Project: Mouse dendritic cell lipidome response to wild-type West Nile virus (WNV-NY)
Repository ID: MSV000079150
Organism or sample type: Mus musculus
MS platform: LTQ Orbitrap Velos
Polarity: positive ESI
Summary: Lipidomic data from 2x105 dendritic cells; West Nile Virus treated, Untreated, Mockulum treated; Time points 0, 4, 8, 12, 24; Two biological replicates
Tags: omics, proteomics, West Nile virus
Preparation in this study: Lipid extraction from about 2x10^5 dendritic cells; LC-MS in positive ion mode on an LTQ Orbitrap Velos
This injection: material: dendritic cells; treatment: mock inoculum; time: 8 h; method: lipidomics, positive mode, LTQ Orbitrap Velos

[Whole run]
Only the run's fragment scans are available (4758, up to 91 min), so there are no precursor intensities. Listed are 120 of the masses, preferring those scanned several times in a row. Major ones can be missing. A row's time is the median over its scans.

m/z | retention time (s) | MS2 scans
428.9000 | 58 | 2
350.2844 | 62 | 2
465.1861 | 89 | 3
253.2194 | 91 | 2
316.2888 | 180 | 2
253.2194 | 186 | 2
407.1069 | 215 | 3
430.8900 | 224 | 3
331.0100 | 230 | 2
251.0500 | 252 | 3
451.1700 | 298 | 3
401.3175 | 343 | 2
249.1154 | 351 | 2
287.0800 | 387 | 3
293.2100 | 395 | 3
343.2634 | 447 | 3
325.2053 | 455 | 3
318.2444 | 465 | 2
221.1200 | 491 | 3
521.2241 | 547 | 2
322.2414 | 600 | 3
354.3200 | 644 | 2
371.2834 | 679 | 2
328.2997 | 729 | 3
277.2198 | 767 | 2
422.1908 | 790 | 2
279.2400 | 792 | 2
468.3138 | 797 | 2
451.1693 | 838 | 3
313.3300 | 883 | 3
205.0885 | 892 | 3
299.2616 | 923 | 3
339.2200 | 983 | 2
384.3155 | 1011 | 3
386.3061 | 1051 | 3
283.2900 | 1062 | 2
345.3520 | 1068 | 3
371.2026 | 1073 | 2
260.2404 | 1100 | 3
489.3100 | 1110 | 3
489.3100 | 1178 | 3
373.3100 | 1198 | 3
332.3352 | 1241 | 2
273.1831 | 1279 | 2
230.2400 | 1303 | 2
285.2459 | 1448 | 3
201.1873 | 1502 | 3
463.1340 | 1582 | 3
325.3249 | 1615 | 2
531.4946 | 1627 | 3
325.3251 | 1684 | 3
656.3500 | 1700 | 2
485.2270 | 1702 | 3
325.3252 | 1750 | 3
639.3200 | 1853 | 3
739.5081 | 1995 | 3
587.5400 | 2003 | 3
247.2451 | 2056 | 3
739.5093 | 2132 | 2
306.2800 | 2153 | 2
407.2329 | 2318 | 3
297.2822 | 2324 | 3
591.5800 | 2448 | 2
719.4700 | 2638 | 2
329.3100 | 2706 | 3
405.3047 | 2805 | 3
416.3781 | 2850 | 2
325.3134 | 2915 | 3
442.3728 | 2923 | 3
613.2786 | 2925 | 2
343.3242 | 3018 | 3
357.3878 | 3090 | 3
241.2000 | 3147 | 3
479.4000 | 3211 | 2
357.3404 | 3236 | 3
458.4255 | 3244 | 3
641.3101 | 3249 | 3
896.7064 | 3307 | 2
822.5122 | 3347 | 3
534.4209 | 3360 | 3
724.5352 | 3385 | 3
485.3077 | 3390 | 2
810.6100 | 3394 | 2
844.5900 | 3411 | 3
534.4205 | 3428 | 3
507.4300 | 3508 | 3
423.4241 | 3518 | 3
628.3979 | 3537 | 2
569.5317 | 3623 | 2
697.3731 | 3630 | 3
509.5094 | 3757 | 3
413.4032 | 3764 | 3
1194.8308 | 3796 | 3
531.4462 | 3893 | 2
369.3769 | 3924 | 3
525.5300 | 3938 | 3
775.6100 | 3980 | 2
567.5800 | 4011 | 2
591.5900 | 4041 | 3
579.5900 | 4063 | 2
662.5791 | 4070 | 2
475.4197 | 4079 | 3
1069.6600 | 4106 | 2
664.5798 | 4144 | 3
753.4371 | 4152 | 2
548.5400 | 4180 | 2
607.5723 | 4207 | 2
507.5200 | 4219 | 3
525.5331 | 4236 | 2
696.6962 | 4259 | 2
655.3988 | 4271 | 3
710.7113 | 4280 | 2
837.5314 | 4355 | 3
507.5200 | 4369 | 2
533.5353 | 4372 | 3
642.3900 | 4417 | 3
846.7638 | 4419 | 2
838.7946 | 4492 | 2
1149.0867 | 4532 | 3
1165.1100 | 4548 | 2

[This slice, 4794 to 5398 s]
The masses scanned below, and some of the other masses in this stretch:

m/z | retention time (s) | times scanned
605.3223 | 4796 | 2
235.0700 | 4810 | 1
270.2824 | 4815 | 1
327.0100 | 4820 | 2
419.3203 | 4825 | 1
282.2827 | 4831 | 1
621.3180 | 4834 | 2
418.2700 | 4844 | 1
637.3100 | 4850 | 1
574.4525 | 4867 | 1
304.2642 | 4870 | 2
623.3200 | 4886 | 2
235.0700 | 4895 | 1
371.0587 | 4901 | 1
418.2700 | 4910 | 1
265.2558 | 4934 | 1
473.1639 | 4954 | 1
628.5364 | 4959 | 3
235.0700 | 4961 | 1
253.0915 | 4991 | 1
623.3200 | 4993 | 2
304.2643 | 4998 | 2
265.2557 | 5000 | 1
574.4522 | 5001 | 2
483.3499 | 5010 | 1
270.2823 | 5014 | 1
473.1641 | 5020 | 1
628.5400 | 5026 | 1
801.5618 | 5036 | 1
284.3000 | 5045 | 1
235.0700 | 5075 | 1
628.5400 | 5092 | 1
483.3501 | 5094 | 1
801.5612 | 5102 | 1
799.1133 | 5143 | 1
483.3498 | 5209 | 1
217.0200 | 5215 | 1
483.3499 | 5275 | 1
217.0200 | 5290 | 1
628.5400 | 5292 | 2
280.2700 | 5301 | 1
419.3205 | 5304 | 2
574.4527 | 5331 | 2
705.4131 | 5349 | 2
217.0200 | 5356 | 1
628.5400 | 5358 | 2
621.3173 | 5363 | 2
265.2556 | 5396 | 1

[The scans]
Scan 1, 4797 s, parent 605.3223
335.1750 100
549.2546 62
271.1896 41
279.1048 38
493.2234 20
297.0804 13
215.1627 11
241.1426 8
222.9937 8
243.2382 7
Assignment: [M+H]+ of C33H50O6P2, probably Bis (2,4-di-tert-butylphenyl) pentaerythritol diphosphite, CC(C)(C)c1ccc(OP2OCC3(CO2)COP(Oc2ccc(C(C)(C)C)cc2C(C)(C)C)OC3)c(C(C)(C)C)c1. Confidence 0.73. Class: Benzene and substituted derivatives. A better scan would help confirm this.
Candidates for C33H50O6P2 [M+H]+, with the chance of each: Bis (2,4-di-tert-butylphenyl) pentaerythritol diphosphite, CC(C)(C)c1ccc(OP2OCC3(CO2)COP(Oc2ccc(C(C)(C)C)cc2C(C)(C)C)OC3)c(C(C)(C)C)c1: 0.73; other: 0.27
Assigned peaks: 222.9937: C6H9O5P2+; 549.2546: C29H43O6P2+ (loss of C4H8)

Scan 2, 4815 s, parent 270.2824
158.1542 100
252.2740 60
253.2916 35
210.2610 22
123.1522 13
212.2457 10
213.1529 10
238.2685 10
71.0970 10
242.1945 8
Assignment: Best ion formula, uncertain: C17H36NO+.

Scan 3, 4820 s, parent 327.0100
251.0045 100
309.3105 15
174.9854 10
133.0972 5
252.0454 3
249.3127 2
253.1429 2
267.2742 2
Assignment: Best ion formula, uncertain: C9H19Cl3O4P+. A better scan would help confirm this. Much of the strong signal is not assigned to this ion.

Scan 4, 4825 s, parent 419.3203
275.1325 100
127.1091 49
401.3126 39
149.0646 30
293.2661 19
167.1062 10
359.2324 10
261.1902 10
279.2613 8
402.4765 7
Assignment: Best ion formula, uncertain: C26H43O4+. A better scan would help confirm this. Much of the strong signal is not assigned to this ion.

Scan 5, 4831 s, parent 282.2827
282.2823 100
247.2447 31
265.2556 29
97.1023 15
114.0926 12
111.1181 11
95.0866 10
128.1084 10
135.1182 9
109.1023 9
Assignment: Tentatively the lipid FA 18:1 amide (C18H35NO, [M+H]+). Confidence 0.53.
Assigned peaks: 95.0866: C7H11+ (loss of C11H25NO); 97.1023: C7H13+ (loss of C11H23NO); 109.1023: C8H13+ (loss of C10H23NO); 111.1181: C8H15+ (loss of C10H21NO); 114.0926: C6H12NO+ (loss of C12H24); 128.1084: C7H14NO+ (loss of C11H22); 135.1182: C10H15+; 247.2447: C18H31+ (loss of H2O + NH3); 265.2556: C18H33O+ (loss of NH3); 282.2823: C18H36NO+ precursor

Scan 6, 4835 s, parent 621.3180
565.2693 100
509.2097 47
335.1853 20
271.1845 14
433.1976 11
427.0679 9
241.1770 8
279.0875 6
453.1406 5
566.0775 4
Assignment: The ion is C33H51O7P2+. A better scan would help confirm this. Much of the strong signal is not assigned to this ion.

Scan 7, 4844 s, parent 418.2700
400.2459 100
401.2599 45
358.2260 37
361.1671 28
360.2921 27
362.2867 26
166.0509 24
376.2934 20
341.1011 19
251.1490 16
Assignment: Not annotated.

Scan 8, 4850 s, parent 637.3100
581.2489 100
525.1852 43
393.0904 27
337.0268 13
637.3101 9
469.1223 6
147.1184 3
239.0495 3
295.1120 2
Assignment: Neutral losses: C4H8 to 581.2489. Formula candidates: C29H49O15+ 0.40.

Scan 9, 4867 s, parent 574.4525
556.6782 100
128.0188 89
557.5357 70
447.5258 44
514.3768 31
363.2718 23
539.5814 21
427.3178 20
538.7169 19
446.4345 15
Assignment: Best ion formula, uncertain: C35H60NO5+. A better scan would help confirm this. Much of the strong signal is not assigned to this ion.

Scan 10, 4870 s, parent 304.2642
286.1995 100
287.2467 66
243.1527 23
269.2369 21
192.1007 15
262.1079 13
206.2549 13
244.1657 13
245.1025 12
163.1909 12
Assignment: The ion is C18H35NNaO+. This ion alone may not settle the call. Much of the strong signal is not assigned to this ion.

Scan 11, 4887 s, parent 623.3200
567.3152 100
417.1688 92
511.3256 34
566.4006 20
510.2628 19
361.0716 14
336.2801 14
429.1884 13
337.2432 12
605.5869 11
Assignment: Best ion formula, uncertain: C33H51O7P2+. What was isolated is the M+2 isotope of that ion.

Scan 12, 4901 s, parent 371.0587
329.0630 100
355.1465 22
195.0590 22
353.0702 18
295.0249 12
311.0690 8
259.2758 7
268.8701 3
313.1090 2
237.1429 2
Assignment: Formula candidates: C14H15N2O8S+ 0.15.

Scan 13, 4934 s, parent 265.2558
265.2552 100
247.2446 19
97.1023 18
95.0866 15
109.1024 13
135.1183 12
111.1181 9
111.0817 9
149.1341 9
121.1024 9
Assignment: The ion is C18H33O+. Confidence 1.00. Class: Fatty Acyls.
Assigned peaks: 95.0866: C7H11+ (loss of C11H22O); 97.1023: C7H13+ (loss of C11H20O); 109.1024: C8H13+ (loss of C10H20O); 111.0817: C7H11O+ (loss of C11H22); 111.1181: C8H15+ (loss of C10H18O); 121.1024: C9H13+ (loss of C9H20O); 135.1183: C10H15+ (loss of C8H18O); 149.1341: C11H17+ (loss of C7H16O); 247.2446: C18H31+ (loss of H2O); 265.2552: C18H33O+ precursor

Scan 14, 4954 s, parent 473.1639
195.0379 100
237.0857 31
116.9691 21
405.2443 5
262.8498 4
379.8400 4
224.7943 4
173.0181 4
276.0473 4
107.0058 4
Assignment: Formula candidates: C24H24F3N4OS+ 0.30.

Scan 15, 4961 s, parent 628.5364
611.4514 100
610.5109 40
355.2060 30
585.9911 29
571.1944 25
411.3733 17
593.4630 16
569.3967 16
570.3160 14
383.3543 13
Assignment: Likely inorganic or metal-containing ion. A better scan would help confirm this. Confidence 0.78.

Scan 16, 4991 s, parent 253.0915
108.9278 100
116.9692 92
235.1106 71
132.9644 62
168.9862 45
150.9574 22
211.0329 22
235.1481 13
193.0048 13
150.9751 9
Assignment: Unknown.

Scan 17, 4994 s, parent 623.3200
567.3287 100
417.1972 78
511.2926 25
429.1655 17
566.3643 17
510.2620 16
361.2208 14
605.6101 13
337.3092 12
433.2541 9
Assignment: Best ion formula, uncertain: C33H51O7P2+. What was isolated is the M+2 isotope of that ion.

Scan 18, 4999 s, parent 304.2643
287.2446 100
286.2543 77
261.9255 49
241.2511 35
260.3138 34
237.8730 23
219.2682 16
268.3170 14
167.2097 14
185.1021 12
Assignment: The ion is C18H35NNaO+. This ion alone may not settle the call. Much of the strong signal is not assigned to this ion.

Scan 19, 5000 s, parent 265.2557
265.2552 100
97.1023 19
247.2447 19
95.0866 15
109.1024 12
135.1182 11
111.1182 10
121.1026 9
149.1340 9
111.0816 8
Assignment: The ion is C18H33O+. Confidence 1.00. Class: Fatty Acyls.
Assigned peaks: 95.0866: C7H11+ (loss of C11H22O); 97.1023: C7H13+ (loss of C11H20O); 109.1024: C8H13+ (loss of C10H20O); 111.0816: C7H11O+ (loss of C11H22); 111.1182: C8H15+ (loss of C10H18O); 121.1026: C9H13+ (loss of C9H20O); 135.1182: C10H15+ (loss of C8H18O); 149.1340: C11H17+ (loss of C7H16O); 247.2447: C18H31+ (loss of H2O); 265.2552: C18H33O+ precursor

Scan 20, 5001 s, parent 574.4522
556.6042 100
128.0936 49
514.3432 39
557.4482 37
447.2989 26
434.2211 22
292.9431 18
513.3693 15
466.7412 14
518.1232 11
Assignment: Best ion formula, uncertain: C35H60NO5+. A better scan would help confirm this. Much of the strong signal is not assigned to this ion.

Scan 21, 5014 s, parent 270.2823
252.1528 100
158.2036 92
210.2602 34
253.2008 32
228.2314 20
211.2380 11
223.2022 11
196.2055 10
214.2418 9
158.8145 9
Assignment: Best ion formula, uncertain: C17H36NO+. A better scan would help confirm this. Much of the strong signal is not assigned to this ion.

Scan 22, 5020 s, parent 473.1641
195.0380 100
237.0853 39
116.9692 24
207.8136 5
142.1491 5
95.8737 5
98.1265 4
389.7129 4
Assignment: Formula candidates: C24H24F3N4OS+ 0.30.

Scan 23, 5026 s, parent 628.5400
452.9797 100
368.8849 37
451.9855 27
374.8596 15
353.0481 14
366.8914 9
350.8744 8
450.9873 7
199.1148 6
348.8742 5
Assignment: Likely inorganic or metal-containing ion. Confidence 0.80.

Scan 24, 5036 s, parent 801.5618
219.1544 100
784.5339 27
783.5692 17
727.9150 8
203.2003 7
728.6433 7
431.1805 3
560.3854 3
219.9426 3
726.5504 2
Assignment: Best ion formula, uncertain: C48H73N4O6+. A better scan would help confirm this. Much of the strong signal is not assigned to this ion.

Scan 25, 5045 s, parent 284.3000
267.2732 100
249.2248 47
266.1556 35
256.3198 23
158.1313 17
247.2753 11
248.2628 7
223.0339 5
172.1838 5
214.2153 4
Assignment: Neutral losses: NH3 to 267.2732.

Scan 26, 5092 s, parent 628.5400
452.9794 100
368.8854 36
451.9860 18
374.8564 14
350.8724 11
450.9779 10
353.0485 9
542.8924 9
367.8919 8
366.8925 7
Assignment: Likely inorganic or metal-containing ion. Confidence 0.80.

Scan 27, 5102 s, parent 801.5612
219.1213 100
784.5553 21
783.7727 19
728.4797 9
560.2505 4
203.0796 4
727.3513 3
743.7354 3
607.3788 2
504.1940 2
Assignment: [M+NH4]+ of C48H69N3O6; best candidate, uncertain: Irganox 3114, CC(C)(C)c1cc(Cn2c(=O)n(Cc3cc(C(C)(C)C)c(O)c(C(C)(C)C)c3)c(=O)n(Cc3cc(C(C)(C)C)c(O)c(C(C)(C)C)c3)c2=O)cc(C(C)(C)C)c1O. A better scan would help confirm this. Confidence 0.58.
Candidates for C48H69N3O6 [M+NH4]+, with the chance of each: Irganox 3114, CC(C)(C)c1cc(Cn2c(=O)n(Cc3cc(C(C)(C)C)c(O)c(C(C)(C)C)c3)c(=O)n(Cc3cc(C(C)(C)C)c(O)c(C(C)(C)C)c3)c2=O)cc(C(C)(C)C)c1O: 0.58; other: 0.42
Assigned peaks: 203.0796: C6H11N4O4+; 219.1213: C17H15+

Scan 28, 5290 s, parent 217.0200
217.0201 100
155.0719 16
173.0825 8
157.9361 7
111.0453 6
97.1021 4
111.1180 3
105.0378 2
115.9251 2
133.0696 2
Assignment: No confident match or formula.

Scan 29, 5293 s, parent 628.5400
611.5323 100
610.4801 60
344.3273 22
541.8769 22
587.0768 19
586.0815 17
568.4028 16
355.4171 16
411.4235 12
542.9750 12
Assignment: Likely inorganic or metal-containing ion. A better scan would help confirm this. Confidence 0.78.

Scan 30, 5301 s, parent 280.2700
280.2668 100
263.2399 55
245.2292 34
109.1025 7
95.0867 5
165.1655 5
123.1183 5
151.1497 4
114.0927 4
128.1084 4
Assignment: Unassigned.

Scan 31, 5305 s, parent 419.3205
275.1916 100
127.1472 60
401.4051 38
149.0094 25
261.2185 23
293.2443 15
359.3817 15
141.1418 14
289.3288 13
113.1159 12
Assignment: Best ion formula, uncertain: C26H43O4+. A better scan would help confirm this. Much of the strong signal is not assigned to this ion.

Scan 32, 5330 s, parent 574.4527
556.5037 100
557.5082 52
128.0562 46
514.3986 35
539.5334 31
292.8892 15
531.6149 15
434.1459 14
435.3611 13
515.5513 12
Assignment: Best ion formula, uncertain: C35H60NO5+. A better scan would help confirm this.

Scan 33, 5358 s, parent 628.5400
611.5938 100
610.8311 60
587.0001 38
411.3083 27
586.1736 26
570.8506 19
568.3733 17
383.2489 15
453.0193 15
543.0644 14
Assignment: Likely inorganic or metal-containing ion. A better scan would help confirm this. Confidence 0.78.

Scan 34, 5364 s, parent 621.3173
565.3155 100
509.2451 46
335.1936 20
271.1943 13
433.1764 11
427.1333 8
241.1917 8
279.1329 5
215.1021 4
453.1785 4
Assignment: The ion is C33H51O7P2+. A better scan would help confirm this.

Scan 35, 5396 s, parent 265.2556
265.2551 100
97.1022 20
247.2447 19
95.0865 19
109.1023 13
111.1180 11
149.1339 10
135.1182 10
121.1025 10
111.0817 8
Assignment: The ion is C18H33O+. Confidence 1.00. Class: Fatty Acyls.
Assigned peaks: 95.0865: C7H11+ (loss of C11H22O); 97.1022: C7H13+ (loss of C11H20O); 109.1023: C8H13+ (loss of C10H20O); 111.0817: C7H11O+ (loss of C11H22); 111.1180: C8H15+ (loss of C10H18O); 121.1025: C9H13+ (loss of C9H20O); 135.1182: C10H15+ (loss of C8H18O); 149.1339: C11H17+ (loss of C7H16O); 247.2447: C18H31+ (loss of H2O); 265.2551: C18H33O+ precursor

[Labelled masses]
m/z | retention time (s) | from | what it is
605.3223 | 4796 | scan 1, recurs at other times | likely Bis (2,4-di-tert-butylphenyl) pentaerythritol diphosphite, C33H50O6P2 [M+H]+, usually a lab contaminant (perhaps background, or a peak's tail)
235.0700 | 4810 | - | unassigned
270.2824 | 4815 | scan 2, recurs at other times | tentatively C17H36NO+ (perhaps background, or a peak's tail)
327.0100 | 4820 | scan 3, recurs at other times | tentatively C9H19Cl3O4P+ (the spectrum may be mixed) (perhaps background, or a peak's tail)
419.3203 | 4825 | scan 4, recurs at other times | tentatively C26H43O4+ (the spectrum may be mixed) (perhaps background, or a peak's tail)
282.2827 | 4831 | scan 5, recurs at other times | tentatively FA 18:1 amide, C18H35NO [M+H]+, usually a lab contaminant (perhaps background, or a peak's tail)
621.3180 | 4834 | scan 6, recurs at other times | probably C33H51O7P2+ (the spectrum may be mixed) (perhaps background, or a peak's tail)
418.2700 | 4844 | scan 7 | unassigned
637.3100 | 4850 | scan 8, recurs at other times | unassigned (perhaps background, or a peak's tail)
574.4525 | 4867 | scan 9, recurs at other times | tentatively C35H60NO5+ (the spectrum may be mixed) (perhaps background, or a peak's tail)
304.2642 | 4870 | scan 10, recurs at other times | probably C18H35NNaO+ (the spectrum may be mixed) (perhaps background, or a peak's tail)
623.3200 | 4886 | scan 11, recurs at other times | perhaps an isotope peak of C33H51O7P2+ (perhaps background, or a peak's tail)
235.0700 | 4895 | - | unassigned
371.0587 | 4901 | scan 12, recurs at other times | unassigned (perhaps background, or a peak's tail)
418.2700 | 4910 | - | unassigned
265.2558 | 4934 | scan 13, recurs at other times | C18H33O+ (perhaps background, or a peak's tail)
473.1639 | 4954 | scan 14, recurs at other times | unassigned (perhaps background, or a peak's tail)
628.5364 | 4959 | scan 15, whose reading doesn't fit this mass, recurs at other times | unassigned (perhaps background, or a peak's tail)
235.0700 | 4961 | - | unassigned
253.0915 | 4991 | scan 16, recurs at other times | unassigned (perhaps background, or a peak's tail)
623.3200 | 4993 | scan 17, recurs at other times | perhaps an isotope peak of C33H51O7P2+ (perhaps background, or a peak's tail)
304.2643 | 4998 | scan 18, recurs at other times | probably C18H35NNaO+ (the spectrum may be mixed) (perhaps background, or a peak's tail)
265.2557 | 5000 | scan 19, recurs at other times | C18H33O+ (perhaps background, or a peak's tail)
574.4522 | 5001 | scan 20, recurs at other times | tentatively C35H60NO5+ (the spectrum may be mixed) (perhaps background, or a peak's tail)
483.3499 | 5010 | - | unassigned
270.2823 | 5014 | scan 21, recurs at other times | tentatively C17H36NO+ (the spectrum may be mixed) (perhaps background, or a peak's tail)
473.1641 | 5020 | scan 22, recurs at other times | unassigned (perhaps background, or a peak's tail)
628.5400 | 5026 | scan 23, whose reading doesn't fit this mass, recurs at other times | unassigned (perhaps background, or a peak's tail)
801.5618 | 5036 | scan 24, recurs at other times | tentatively C48H73N4O6+ (the spectrum may be mixed) (perhaps background, or a peak's tail)
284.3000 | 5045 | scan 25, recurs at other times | unassigned (perhaps background, or a peak's tail)
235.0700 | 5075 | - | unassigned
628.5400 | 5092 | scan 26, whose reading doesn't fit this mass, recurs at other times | unassigned (perhaps background, or a peak's tail)
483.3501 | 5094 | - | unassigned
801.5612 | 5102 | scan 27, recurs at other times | tentatively Irganox 3114, C48H69N3O6 [M+NH4]+, usually a lab contaminant (perhaps background, or a peak's tail)
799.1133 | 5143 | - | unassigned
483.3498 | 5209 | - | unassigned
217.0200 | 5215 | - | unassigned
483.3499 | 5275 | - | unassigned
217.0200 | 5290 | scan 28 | unassigned
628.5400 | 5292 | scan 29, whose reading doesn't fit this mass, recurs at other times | unassigned (perhaps background, or a peak's tail)
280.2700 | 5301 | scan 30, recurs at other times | unassigned (perhaps background, or a peak's tail)
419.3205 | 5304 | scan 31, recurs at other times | tentatively C26H43O4+ (the spectrum may be mixed) (perhaps background, or a peak's tail)
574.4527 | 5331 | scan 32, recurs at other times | tentatively C35H60NO5+ (perhaps background, or a peak's tail)
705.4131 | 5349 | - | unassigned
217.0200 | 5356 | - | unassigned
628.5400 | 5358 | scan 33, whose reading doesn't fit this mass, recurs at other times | unassigned (perhaps background, or a peak's tail)
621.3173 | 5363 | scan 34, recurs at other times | probably C33H51O7P2+ (perhaps background, or a peak's tail)
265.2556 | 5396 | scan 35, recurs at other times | C18H33O+ (perhaps background, or a peak's tail)